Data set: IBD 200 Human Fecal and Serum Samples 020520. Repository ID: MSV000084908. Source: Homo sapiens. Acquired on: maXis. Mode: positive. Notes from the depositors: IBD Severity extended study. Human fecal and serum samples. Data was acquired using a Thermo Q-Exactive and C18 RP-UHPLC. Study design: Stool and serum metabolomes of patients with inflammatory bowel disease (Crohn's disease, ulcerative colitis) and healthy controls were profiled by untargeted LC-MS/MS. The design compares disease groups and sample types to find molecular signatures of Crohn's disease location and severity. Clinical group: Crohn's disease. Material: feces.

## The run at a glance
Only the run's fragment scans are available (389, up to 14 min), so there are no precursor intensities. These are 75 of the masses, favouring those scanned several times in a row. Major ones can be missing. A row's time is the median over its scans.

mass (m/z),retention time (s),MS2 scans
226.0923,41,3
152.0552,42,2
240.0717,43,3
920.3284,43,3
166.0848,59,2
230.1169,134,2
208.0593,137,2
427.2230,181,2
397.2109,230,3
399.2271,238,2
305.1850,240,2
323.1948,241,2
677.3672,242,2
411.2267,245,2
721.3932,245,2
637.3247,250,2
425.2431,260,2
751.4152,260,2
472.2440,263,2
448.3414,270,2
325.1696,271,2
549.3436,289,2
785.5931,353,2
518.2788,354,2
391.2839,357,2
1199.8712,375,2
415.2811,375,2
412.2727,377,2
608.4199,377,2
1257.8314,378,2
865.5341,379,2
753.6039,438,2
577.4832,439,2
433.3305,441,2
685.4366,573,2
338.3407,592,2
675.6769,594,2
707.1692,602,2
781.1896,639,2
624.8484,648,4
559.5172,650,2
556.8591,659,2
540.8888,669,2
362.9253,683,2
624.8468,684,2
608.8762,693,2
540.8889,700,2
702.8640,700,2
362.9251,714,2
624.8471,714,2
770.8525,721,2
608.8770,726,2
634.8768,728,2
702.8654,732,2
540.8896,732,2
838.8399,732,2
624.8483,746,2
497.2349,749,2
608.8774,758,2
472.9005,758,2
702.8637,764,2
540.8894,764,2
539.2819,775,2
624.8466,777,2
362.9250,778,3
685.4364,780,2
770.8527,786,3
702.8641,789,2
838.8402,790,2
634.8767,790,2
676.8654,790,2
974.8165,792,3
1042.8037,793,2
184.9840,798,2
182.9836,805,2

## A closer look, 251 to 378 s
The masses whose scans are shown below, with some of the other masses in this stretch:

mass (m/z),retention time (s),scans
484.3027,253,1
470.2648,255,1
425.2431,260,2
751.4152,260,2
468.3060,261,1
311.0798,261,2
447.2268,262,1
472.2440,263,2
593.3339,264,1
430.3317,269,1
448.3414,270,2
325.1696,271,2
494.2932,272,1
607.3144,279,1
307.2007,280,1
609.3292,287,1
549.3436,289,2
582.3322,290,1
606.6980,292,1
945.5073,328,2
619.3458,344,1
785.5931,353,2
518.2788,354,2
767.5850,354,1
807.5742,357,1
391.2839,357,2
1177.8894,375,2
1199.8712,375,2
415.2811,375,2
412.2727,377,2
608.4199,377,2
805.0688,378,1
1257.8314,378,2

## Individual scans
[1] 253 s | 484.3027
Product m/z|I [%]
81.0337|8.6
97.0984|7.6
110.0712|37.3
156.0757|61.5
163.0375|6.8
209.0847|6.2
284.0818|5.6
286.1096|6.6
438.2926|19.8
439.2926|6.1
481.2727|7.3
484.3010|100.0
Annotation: Likely formula C24H41N3O7 ([M+H]+, ion C24H42N3O7+). Confidence 0.79. Class: Carboxylic acids and derivatives.
Chance of each structure for C24H41N3O7 [M+H]+: CC(CCCCCCCCCC(=O)NC(Cc1cnc[nH]1)C(=O)O)OC1OC(C)C(O)CC1O (in silico): 11% | other: 89%
Peak assignments: 81.0337 = C5H5O+ | 97.0984 = C7H13+ | 110.0712 = C5H8N3+ | 156.0757 = C6H10N3O2+ | 163.0375 = C9H7O3+ | 284.0818 = C11H14N3O6+ | 438.2926 = C23H40N3O5+ (CH2O2 lost) | 484.3010 = precursor

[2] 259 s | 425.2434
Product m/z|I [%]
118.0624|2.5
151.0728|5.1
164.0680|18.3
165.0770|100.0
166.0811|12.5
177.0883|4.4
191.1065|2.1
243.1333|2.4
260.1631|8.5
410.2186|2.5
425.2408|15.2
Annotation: Tentative composition C25H33N2O4+. Confidence 0.70.
Peak assignments: 151.0728 = C9H11O2+ | 164.0680 = C9H10NO2+ | 177.0883 = C11H13O2+ | 260.1631 = C16H22NO2+ | 425.2408 = precursor

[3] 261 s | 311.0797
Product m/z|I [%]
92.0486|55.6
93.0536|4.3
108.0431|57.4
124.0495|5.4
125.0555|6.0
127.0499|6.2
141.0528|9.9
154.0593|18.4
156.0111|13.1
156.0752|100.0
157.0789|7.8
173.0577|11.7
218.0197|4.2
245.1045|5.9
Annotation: Likely Sulfadimethoxine, COc1cc(NS(=O)(=O)c2ccc(N)cc2)nc(OC)n1 (C12H14N4O4S, [M+H]+). Confidence 0.76. Class: Benzene and substituted derivatives.
Chance of each structure for C12H14N4O4S [M+H]+: Sulfadimethoxine, COc1cc(NS(=O)(=O)c2ccc(N)cc2)nc(OC)n1: 76% | sulphamoprine, COc1cc(OC)nc(NS(=O)(=O)c2ccc(N)cc2)n1: 9% | Sulfadoxine, COc1ncnc(NS(=O)(=O)c2ccc(N)cc2)c1OC: 5% | other: 10%
Peak assignments: 92.0486 = C6H6N+ (*c1ccc(N)cc1) | 108.0431 = C6H6NO+ | 124.0495 = C5H6N3O+ | 125.0555 = C2H9N2O4+ | 127.0499 = C5H7N2O2+ | 141.0528 = C7H9O3+ | 154.0593 = C6H8N3O2+ (*Nc1cc(OC)nc(OC)n1) | 156.0111 = C6H6NO2S+ (*S(=O)(=O)c1ccc(N)cc1) | 156.0752 = C6H10N3O2+ (*Nc1cc(OC)nc(OC)n1)

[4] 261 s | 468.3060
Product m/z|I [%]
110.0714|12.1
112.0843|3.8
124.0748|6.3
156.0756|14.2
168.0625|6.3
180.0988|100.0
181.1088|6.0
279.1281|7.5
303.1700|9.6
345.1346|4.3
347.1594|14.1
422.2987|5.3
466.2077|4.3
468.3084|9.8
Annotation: Likely formula C24H41N3O6 ([M+H]+, ion C24H42N3O6+). This scan alone may not settle the call. Confidence 0.74.
Peak assignments: 124.0748 = C7H10NO+ | 156.0756 = C6H10N3O2+ | 168.0625 = C8H10NO3+ | 180.0988 = C10H14NO2+ | 279.1281 = C14H19N2O4+ | 422.2987 = C23H40N3O4+ (CH2O2 lost)

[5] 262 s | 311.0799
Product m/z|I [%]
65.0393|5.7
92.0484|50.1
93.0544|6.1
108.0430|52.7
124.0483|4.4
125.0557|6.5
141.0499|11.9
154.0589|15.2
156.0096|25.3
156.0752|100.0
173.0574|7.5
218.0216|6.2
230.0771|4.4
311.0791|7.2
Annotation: Likely Sulfadimethoxine, COc1cc(NS(=O)(=O)c2ccc(N)cc2)nc(OC)n1 (C12H14N4O4S, [M+H]+). Confidence 0.76. Class: Benzene and substituted derivatives.
Chance of each structure for C12H14N4O4S [M+H]+: Sulfadimethoxine, COc1cc(NS(=O)(=O)c2ccc(N)cc2)nc(OC)n1: 76% | sulphamoprine, COc1cc(OC)nc(NS(=O)(=O)c2ccc(N)cc2)n1: 9% | Sulfadoxine, COc1ncnc(NS(=O)(=O)c2ccc(N)cc2)c1OC: 5% | other: 10%
Peak assignments: 65.0393 = C5H5+ | 92.0484 = C6H6N+ (*c1ccc(N)cc1) | 108.0430 = C6H6NO+ | 124.0483 = C5H6N3O+ | 125.0557 = C2H9N2O4+ | 154.0589 = C6H8N3O2+ (*Nc1cc(OC)nc(OC)n1) | 156.0096 = C6H6NO2S+ (*S(=O)(=O)c1ccc(N)cc1) | 156.0752 = C6H10N3O2+ (*Nc1cc(OC)nc(OC)n1) | 218.0216 = C6H8N3O4S+ (*S(=O)(=O)Nc1cc(OC)nc(OC)n1) | 311.0791 = precursor

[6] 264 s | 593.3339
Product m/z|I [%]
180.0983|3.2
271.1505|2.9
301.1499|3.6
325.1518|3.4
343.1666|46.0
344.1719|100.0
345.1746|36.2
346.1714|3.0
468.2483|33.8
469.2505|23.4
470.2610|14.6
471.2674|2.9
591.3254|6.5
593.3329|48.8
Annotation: Likely formula C33H44N4O6 ([M+H]+, ion C33H45N4O6+). Confidence 0.86. Class: Tetrapyrroles and derivatives.
Chance of each structure for C33H44N4O6 [M+H]+: CCC1=C(C)C(=O)NC1CC1=NC(=Cc2[nH]c(CC3NC(=O)C(CC)C3C)c(C)c2CCC(=O)O)C(CCC(=O)O)=C1C (in silico): 12% | CCC=C(C)C(Cc1[nH]c(C=C2N=C(CC3NC(=O)C(C)=C3CC)C(C)=C2CCC(=O)O)c(CCC(=O)O)c1C)NC=O: 4% | other: 84%
Peak assignments: 343.1666 = C24H23O2+ | 344.1719 = C22H22N3O+ | 469.2505 = C28H37O6+ | 593.3329 = precursor

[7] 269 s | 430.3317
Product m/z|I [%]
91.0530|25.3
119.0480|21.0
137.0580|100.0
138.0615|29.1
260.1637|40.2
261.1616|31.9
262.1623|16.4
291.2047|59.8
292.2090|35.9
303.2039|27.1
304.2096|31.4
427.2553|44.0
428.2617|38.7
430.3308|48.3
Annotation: Tentative composition C27H44NO3+. Much of the strong signal is not assigned to this ion.

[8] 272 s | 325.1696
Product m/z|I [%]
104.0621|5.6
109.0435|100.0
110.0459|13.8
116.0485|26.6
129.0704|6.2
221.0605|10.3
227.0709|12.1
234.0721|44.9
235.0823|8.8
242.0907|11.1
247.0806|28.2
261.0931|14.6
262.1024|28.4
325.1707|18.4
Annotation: Likely Citalopram, CN(C)CCCC1(c2ccc(F)cc2)OCc2cc(C#N)ccc21 (C20H21FN2O, [M+H]+). Confidence 0.85. Class: Benzene and substituted derivatives.
Chance of each structure for C20H21FN2O [M+H]+: Citalopram, CN(C)CCCC1(c2ccc(F)cc2)OCc2cc(C#N)ccc21: 85% | other: 15%
Peak assignments: 109.0435 = C7H6F+ fluorobenzyl | 235.0823 = C15H11N2O+ (C5H11F lost) | 262.1024 = C18H13FN+ | 325.1707 = precursor

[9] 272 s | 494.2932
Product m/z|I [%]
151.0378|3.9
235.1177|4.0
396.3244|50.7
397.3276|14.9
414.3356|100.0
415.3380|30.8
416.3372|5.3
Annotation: Likely formula C27H43NO5S ([M+H]+, ion C27H44NO5S+). Confidence 0.81.
Peak assignments: 396.3244 = C27H42NO+ (H2O4S lost) | 414.3356 = C27H44NO2+ (SO3 lost)

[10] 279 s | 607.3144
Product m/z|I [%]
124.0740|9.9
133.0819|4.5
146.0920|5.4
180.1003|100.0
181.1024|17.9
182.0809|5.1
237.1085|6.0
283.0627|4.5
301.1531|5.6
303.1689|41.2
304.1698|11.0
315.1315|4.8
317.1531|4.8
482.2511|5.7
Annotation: Likely formula C33H42N4O7 ([M+H]+, ion C33H43N4O7+). Confidence 0.88. Class: Tetrapyrroles and derivatives.
Peak assignments: 124.0740 = C7H10NO+ | 146.0920 = C5H12N3O2+ | 180.1003 = C10H14NO2+ | 182.0809 = C9H12NO3+ | 283.0627 = C10H11N4O6+ | 482.2511 = C28H36NO6+

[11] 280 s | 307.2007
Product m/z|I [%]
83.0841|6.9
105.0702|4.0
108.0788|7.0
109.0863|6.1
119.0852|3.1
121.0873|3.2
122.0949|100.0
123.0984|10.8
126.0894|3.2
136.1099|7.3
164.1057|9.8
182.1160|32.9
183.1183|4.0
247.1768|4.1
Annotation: Tentative composition C17H27N2O3+. Confidence 0.51.
Peak assignments: 83.0841 = C6H11+ | 105.0702 = C8H9+ | 108.0788 = C7H10N+ | 122.0949 = C8H12N+ | 136.1099 = C9H14N+ | 164.1057 = C10H14NO+ | 182.1160 = C10H16NO2+ | 247.1768 = C15H23N2O+ (C2H4O2 lost)

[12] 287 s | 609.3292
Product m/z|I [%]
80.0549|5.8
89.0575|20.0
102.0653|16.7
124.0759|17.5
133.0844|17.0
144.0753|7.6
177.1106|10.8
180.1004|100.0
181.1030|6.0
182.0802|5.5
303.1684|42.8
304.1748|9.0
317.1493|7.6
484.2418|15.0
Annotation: Likely formula C33H44N4O7 ([M+H]+, ion C33H45N4O7+). Confidence 0.83. Class: Tetrapyrroles and derivatives.
Peak assignments: 102.0653 = C3H8N3O+ | 124.0759 = C7H10NO+ | 144.0753 = C5H10N3O2+ | 180.1004 = C10H14NO2+ | 182.0802 = C9H12NO3+

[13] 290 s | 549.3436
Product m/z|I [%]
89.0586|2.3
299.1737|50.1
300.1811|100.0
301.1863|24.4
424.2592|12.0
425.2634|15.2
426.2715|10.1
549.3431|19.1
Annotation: Likely formula C32H44N4O4 ([M+H]+, ion C32H45N4O4+). Confidence 0.83. Class: Tetrapyrroles and derivatives. This scan alone may not settle the call.
Peak assignments: 425.2634 = C27H37O4+ | 549.3431 = precursor

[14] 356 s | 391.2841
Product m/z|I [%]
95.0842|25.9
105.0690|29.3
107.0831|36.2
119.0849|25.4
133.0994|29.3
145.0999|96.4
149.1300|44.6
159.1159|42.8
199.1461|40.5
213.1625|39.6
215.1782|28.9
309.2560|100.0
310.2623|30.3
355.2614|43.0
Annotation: Tentatively 12-Ketolithocholic acid, CC(CCC(=O)O)C1CCC2C3CCC4CC(O)CCC4(C)C3CC(=O)C12C (C24H38O4, [M+H]+). Confidence 0.55. Class: Steroids and steroid derivatives.
Chance of each structure for C24H38O4 [M+H]+: 12-Ketolithocholic acid, CC(CCC(=O)O)C1CCC2C3CCC4CC(O)CCC4(C)C3CC(=O)C12C: 55% | CC(CC(O)C(=O)O)C1CCC2C3CCC4CCCCC4(C)C3CC(=O)C12C: 5% | 7beta-Hydroxy-12-oxo-5beta-cholan-24-oic Acid, CC(CCC(=O)O)C1CCC2C3C(O)CC4CCCCC4(C)C3CC(=O)C12C: 4% | other: 36%
Peak assignments: 95.0842 = C7H11+ | 105.0690 = C8H9+ | 107.0831 = C8H11+ | 119.0849 = C9H11+ | 133.0994 = C10H13+ | 145.0999 = C11H13+ | 149.1300 = C11H17+ | 159.1159 = C12H15+ | 199.1461 = C15H19+ | 213.1625 = C16H21+ | 215.1782 = C16H23+ | 309.2560 = C23H33+ | 355.2614 = C24H35O2+ (2 H2O lost)

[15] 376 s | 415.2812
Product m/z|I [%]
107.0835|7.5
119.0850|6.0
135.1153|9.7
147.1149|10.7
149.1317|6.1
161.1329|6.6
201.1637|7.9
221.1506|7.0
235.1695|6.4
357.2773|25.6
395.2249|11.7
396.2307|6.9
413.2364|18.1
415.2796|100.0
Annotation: Likely formula C24H40O4 ([M+Na]+, ion C24H40NaO4+). Confidence 0.92. Class: Steroids and steroid derivatives. This scan alone may not settle the call.
Chance of each structure for C24H40O4 [M+Na]+: Deoxycholic acid, CC(CCC(=O)O)C1CCC2C3CCC4CC(O)CCC4(C)C3CC(O)C12C: 5% | 3beta,4beta-Dihydroxy-5beta-cholan-24-oic acid, CC(CCC(=O)O)C1CCC2C3CCC4C(O)C(O)CCC4(C)C3CCC12C: 4% | ChenoDeoxyCholic acid, CC(CCC(=O)O)C1CCC2C3C(O)CC4CC(O)CCC4(C)C3CCC12C: 4% | 1beta,3alpha-Dihydroxy-5beta-cholan-24-oic Acid, CC(CCC(=O)O)C1CCC2C3CCC4CC(O)CC(O)C4(C)C3CCC12C: 3% | CC(CCC(=O)O)C1CCC2C3CCC4CC(O)CCC4(C)C3C(O)CC12C: 3% | other: 81%
Peak assignments: 119.0850 = C9H11+ | 135.1153 = C10H15+ | 147.1149 = C11H15+ | 149.1317 = C11H17+ | 201.1637 = C15H21+ | 235.1695 = C15H23O2+ | 357.2773 = C24H37O2+ | 415.2796 = precursor

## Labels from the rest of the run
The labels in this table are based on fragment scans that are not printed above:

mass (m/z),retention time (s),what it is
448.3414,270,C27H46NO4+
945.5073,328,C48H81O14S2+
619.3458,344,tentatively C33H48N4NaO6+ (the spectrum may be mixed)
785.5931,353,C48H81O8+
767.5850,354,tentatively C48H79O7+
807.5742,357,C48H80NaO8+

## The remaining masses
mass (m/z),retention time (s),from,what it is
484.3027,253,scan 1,probably C24H41N3O7 [M+H]+
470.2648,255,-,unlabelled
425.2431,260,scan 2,tentatively C25H33N2O4+
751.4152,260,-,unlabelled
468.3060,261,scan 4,probably C24H41N3O6 [M+H]+
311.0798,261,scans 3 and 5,"likely Sulfadimethoxine, C12H14N4O4S [M+H]+, often an added standard"
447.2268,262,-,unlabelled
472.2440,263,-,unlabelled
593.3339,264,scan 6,probably C33H44N4O6 [M+H]+
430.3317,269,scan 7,tentatively C27H44NO3+ (the spectrum may be mixed)
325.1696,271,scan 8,"likely Citalopram, C20H21FN2O [M+H]+"
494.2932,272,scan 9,probably C27H43NO5S [M+H]+
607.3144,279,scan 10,probably C33H42N4O7 [M+H]+
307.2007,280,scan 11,tentatively C17H27N2O3+
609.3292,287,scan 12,probably C33H44N4O7 [M+H]+
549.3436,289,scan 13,probably C32H44N4O4 [M+H]+
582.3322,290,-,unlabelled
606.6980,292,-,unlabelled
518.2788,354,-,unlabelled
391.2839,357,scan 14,"tentatively 12-Ketolithocholic acid, C24H38O4 [M+H]+"
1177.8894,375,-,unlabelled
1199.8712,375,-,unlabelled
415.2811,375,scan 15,probably C24H40O4 [M+Na]+
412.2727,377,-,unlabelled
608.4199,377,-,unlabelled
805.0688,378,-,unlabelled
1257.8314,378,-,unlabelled